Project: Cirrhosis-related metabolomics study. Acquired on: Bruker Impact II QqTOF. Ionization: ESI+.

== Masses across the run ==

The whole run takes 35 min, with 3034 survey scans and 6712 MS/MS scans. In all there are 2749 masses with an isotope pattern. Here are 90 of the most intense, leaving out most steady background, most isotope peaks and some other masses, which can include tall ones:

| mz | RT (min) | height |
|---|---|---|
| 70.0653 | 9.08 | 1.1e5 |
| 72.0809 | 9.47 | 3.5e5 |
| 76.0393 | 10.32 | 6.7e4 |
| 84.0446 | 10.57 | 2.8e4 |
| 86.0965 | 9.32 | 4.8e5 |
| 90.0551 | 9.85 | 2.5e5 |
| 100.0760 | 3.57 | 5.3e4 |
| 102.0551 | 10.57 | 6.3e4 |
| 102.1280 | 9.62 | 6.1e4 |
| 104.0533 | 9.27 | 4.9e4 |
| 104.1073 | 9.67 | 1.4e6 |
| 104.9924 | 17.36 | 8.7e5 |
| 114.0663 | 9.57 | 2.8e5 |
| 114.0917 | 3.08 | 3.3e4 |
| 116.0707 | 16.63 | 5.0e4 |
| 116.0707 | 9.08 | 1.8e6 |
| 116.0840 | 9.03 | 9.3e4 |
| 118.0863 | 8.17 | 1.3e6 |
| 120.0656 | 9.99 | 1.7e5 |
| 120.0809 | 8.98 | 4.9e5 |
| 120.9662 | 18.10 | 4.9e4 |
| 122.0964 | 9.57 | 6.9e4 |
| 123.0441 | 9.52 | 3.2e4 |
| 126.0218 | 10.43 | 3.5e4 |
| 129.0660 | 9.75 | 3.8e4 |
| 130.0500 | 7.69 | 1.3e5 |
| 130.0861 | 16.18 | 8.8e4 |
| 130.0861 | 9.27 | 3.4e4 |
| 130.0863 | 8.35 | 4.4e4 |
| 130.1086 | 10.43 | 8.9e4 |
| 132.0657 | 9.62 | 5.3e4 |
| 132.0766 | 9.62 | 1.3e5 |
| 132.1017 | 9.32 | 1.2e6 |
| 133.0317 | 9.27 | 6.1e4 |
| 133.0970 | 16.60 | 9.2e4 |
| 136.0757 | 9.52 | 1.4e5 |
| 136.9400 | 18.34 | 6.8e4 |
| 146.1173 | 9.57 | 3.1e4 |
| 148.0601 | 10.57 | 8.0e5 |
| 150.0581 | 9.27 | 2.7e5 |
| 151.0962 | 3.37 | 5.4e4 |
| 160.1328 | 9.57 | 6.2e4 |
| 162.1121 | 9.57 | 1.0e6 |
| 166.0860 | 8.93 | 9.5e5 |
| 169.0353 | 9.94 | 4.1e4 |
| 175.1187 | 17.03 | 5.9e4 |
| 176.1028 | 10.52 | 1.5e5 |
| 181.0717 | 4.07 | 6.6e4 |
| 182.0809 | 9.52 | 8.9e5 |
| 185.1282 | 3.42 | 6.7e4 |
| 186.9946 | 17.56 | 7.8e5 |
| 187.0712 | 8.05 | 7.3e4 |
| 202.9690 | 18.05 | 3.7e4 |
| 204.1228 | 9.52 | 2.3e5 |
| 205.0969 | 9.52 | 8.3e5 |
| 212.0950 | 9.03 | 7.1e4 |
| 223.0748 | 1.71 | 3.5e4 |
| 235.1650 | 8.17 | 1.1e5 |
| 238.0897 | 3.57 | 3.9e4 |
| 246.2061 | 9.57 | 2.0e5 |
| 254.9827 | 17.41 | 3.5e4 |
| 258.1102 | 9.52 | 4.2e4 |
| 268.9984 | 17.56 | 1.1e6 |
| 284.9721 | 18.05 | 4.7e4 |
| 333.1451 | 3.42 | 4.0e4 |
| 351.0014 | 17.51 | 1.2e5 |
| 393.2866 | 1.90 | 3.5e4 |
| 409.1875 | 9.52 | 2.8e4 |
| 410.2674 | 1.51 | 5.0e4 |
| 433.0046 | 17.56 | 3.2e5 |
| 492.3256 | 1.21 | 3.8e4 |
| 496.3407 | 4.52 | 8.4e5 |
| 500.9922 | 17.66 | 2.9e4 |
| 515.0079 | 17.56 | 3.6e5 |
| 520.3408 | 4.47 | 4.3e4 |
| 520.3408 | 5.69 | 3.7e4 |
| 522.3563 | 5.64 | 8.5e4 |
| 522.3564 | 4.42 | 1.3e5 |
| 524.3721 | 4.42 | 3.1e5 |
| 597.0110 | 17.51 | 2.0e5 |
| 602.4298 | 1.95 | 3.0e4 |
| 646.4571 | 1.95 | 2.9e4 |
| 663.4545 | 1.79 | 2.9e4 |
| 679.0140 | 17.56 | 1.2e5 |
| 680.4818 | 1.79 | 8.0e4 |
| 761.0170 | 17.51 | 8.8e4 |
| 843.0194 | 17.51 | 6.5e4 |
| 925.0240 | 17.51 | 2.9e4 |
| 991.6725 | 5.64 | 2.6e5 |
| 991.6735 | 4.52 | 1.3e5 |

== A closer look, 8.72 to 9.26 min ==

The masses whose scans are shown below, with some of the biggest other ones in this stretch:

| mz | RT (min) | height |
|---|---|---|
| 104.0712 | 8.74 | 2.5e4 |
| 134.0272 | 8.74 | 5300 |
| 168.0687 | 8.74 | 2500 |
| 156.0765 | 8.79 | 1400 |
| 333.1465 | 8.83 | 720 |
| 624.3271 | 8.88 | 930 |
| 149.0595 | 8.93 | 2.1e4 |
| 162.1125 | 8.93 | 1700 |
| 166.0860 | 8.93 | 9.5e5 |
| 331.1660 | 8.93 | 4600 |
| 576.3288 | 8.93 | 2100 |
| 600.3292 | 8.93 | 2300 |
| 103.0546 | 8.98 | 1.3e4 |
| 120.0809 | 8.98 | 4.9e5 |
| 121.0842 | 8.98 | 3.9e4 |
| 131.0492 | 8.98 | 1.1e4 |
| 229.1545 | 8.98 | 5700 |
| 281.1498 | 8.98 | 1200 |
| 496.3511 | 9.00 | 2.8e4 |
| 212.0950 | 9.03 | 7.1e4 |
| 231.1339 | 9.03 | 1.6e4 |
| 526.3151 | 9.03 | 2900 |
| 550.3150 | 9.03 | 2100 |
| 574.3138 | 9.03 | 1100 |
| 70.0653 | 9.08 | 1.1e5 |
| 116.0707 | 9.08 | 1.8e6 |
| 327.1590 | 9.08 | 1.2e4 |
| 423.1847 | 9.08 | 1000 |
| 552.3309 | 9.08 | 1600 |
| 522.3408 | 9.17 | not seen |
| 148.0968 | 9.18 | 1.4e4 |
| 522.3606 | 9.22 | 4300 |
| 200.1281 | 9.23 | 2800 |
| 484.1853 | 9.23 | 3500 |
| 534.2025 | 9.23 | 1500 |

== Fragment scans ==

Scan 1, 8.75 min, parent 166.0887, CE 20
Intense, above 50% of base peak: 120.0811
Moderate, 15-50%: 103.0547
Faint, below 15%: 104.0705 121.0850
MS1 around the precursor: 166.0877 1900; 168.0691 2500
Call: Likely formula C9H11NO2 ([M+H]+, ion C9H12NO2+). Estimated probability 0.72.
Candidates for C9H11NO2 [M+H]+, with the chance of each:
Phenylalanine, NC(Cc1ccccc1)C(=O)O, p=0.13
Atrolactamide, CC(O)(C(N)=O)c1ccccc1, p=0.05
something else, p=0.82

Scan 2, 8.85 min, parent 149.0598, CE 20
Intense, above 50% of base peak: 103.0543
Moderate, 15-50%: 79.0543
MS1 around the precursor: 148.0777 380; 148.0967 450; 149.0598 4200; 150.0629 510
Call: Likely formula C9H8O2 ([M+H]+, ion C9H9O2+). Estimated probability 0.74.
Candidates, with the chance of each:
3-Isochromanone, O=C1Cc2ccccc2CO1 as [M+H]+, p=0.07
Tropic acid, O=C(O)C(CO)c1ccccc1 as [M+H-H2O]+, p=0.04
something else, p=0.89

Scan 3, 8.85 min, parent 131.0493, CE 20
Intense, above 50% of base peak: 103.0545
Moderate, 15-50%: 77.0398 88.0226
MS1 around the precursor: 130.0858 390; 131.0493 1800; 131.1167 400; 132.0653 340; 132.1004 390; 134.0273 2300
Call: Tentatively Cinnamic acid, O=C(O)C=Cc1ccccc1 (C9H8O2, [M+H-H2O]+). Estimated probability 0.64.
Candidates for C9H8O2 [M+H-H2O]+, with the chance of each:
Cinnamic acid, O=C(O)C=Cc1ccccc1, p=0.64
something else, p=0.36

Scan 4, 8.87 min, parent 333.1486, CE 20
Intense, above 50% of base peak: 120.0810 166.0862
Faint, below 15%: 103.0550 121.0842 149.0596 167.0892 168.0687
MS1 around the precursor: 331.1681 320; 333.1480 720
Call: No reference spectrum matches. No confident formula.

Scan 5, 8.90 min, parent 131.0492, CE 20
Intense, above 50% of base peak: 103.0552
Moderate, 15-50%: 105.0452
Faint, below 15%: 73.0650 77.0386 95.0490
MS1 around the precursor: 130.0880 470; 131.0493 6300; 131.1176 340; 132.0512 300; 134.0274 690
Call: Ion formula C9H7O+; adduct and structure open. Estimated probability 1.00.

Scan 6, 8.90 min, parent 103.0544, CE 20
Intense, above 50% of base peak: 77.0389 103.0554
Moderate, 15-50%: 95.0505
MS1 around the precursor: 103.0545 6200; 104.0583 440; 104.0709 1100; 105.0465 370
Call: Elutes with scan 3, which has this ion among its fragments, so it may be a piece broken off in the ion source. Without that clue: Ion formula C8H7+; adduct and structure open. Estimated probability 1.00.

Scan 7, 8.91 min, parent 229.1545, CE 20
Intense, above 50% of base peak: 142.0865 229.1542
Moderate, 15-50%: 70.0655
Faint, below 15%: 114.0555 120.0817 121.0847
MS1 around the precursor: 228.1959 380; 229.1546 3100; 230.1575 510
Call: Likely formula C11H20N2O3 ([M+H]+, ion C11H21N2O3+). This scan alone may not settle the call. Estimated probability 0.72.

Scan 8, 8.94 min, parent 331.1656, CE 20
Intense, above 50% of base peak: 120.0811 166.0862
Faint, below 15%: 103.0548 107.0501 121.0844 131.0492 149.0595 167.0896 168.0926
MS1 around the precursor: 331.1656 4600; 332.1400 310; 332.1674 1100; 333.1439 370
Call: Comes out with scan 1, and the two masses fit one molecule, C9H11NO2, as [M+H]+ there and [2M+H]+ here. The ion is then C18H23N2O4+.

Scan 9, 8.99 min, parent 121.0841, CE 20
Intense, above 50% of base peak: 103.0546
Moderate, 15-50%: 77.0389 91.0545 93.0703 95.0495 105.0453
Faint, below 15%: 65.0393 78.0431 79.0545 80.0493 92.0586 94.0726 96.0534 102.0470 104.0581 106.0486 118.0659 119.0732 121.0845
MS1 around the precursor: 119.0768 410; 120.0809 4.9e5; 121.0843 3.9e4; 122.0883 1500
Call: Ion formula C8H10N+; adduct and structure open. What was isolated is the M+1 isotope of that ion. Estimated probability 0.91.

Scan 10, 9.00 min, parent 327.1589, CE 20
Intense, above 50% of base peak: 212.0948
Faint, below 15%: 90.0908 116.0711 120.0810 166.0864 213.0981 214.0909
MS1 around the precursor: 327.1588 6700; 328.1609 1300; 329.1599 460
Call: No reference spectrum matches. Ranked ion formulas (unconfirmed): C12H27N2O6S+, score 0.27.

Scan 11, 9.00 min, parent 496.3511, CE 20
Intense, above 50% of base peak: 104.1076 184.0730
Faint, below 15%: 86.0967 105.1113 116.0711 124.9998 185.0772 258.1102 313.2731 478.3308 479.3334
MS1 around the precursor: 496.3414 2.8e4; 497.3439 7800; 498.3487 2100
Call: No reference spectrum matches. No confident formula. Small ions: 104.1076 C5H14NO+, 86.0967 C5H12N+.

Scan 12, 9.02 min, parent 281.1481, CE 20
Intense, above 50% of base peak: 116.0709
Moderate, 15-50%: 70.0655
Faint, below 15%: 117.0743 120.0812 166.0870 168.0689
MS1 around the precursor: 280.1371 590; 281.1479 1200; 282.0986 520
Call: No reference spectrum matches. Ranked ion formulas (unconfirmed): C14H21N2O4+, score 0.47. Small ions: 116.0709 C5H10NO2+, 70.0655 C4H8N+.

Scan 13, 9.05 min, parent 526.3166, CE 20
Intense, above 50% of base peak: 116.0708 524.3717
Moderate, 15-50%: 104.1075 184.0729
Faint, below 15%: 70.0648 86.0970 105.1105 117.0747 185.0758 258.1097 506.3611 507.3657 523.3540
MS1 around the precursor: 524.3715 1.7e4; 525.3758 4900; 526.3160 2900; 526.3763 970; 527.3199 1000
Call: Tentative composition C24H49NO9P+. The call may need more than this one scan. Estimated probability 0.50.

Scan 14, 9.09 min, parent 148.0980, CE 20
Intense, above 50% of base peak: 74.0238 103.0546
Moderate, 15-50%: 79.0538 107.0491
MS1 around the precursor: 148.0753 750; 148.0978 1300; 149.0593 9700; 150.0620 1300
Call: Ion formula C6H14NO3+; adduct and structure open. This scan alone may not settle the call.

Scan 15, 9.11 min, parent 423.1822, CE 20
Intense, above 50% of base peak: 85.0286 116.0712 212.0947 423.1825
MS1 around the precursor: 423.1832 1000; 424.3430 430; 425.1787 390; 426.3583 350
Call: Ion formula C14H35N2O8S2+; adduct and structure open. This ion alone may not settle the call. Estimated probability 0.91.

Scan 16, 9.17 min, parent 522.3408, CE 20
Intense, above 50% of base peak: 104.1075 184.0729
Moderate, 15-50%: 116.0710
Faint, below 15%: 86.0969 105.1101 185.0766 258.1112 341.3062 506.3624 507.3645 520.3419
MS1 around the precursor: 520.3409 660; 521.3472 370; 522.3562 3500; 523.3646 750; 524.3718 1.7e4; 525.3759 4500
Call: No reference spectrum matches. Ranked ion formulas (unconfirmed): C29H48NO7+, score 0.20. Small ions: 116.0710 C5H10NO2+, 104.1075 C5H14NO+, 86.0969 C5H12N+.

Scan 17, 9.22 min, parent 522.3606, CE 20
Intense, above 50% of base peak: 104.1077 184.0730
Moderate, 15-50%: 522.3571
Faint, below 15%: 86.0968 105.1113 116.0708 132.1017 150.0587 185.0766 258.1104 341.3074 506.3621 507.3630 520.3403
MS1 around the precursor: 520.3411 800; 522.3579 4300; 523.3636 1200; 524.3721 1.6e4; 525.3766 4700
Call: Lipid LPC 18:1 (C26H52NO7P, [M+H]+), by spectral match. (lysophosphatidylcholine)

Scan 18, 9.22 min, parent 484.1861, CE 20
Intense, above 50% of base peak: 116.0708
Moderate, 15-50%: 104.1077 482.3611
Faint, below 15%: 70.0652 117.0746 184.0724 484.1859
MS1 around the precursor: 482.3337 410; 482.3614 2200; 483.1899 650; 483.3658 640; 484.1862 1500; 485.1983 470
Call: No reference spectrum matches. No confident formula. Small ions: 116.0708 C5H10NO2+, 104.1077 C5H14NO+.

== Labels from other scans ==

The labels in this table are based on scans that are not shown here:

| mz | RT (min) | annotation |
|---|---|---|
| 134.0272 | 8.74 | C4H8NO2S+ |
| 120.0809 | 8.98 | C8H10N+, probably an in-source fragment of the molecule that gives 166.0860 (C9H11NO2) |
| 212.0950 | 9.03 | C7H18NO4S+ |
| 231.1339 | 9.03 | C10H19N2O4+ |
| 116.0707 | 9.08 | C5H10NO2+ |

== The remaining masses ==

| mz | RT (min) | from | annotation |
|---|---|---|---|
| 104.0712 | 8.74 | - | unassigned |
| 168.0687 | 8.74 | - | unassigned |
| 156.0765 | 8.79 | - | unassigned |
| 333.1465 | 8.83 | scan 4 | unassigned |
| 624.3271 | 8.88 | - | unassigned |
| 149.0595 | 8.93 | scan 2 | probably C9H8O2 [M+H]+ |
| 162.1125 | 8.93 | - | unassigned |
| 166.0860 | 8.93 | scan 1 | probably C9H11NO2 [M+H]+ |
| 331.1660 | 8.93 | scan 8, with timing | probably [2M+H]+ of the molecule that gives 166.0860 (C9H11NO2) |
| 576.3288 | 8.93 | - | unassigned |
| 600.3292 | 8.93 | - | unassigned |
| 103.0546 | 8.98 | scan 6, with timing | C8H7+, probably an in-source fragment of the molecule that gives 131.0492 (tentatively Cinnamic acid) |
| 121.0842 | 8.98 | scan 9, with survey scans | probably an isotope peak of 120.0809 |
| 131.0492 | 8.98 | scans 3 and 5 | tentatively Cinnamic acid, C9H8O2 [M+H-H2O]+ |
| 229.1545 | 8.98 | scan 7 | probably C11H20N2O3 [M+H]+ |
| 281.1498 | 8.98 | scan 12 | unassigned |
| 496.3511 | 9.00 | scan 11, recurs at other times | unassigned (perhaps background, or a peak's tail) |
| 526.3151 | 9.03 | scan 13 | tentatively C24H49NO9P+ |
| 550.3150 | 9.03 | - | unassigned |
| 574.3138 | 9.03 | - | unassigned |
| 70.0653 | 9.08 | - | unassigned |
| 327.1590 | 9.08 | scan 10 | unassigned |
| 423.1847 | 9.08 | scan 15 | probably C14H35N2O8S2+ |
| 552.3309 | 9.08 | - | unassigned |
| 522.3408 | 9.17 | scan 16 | unassigned |
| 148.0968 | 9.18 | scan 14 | probably C6H14NO3+ |
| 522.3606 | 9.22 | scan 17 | putatively LPC 18:1, C26H52NO7P [M+H]+ |
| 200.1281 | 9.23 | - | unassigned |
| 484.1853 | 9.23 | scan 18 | unassigned |
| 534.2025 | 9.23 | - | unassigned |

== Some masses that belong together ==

- At 8.93 min, 3 masses probably come from one molecule, C9H11NO2: 166.0860 [M+H]+, 331.1660 [2M+H]+ and 120.0809 fragment.
- At 8.98 min, 2 masses probably come from one molecule, tentatively Cinnamic acid (C9H8O2): 131.0492 [M+H-H2O]+ and 103.0546 fragment.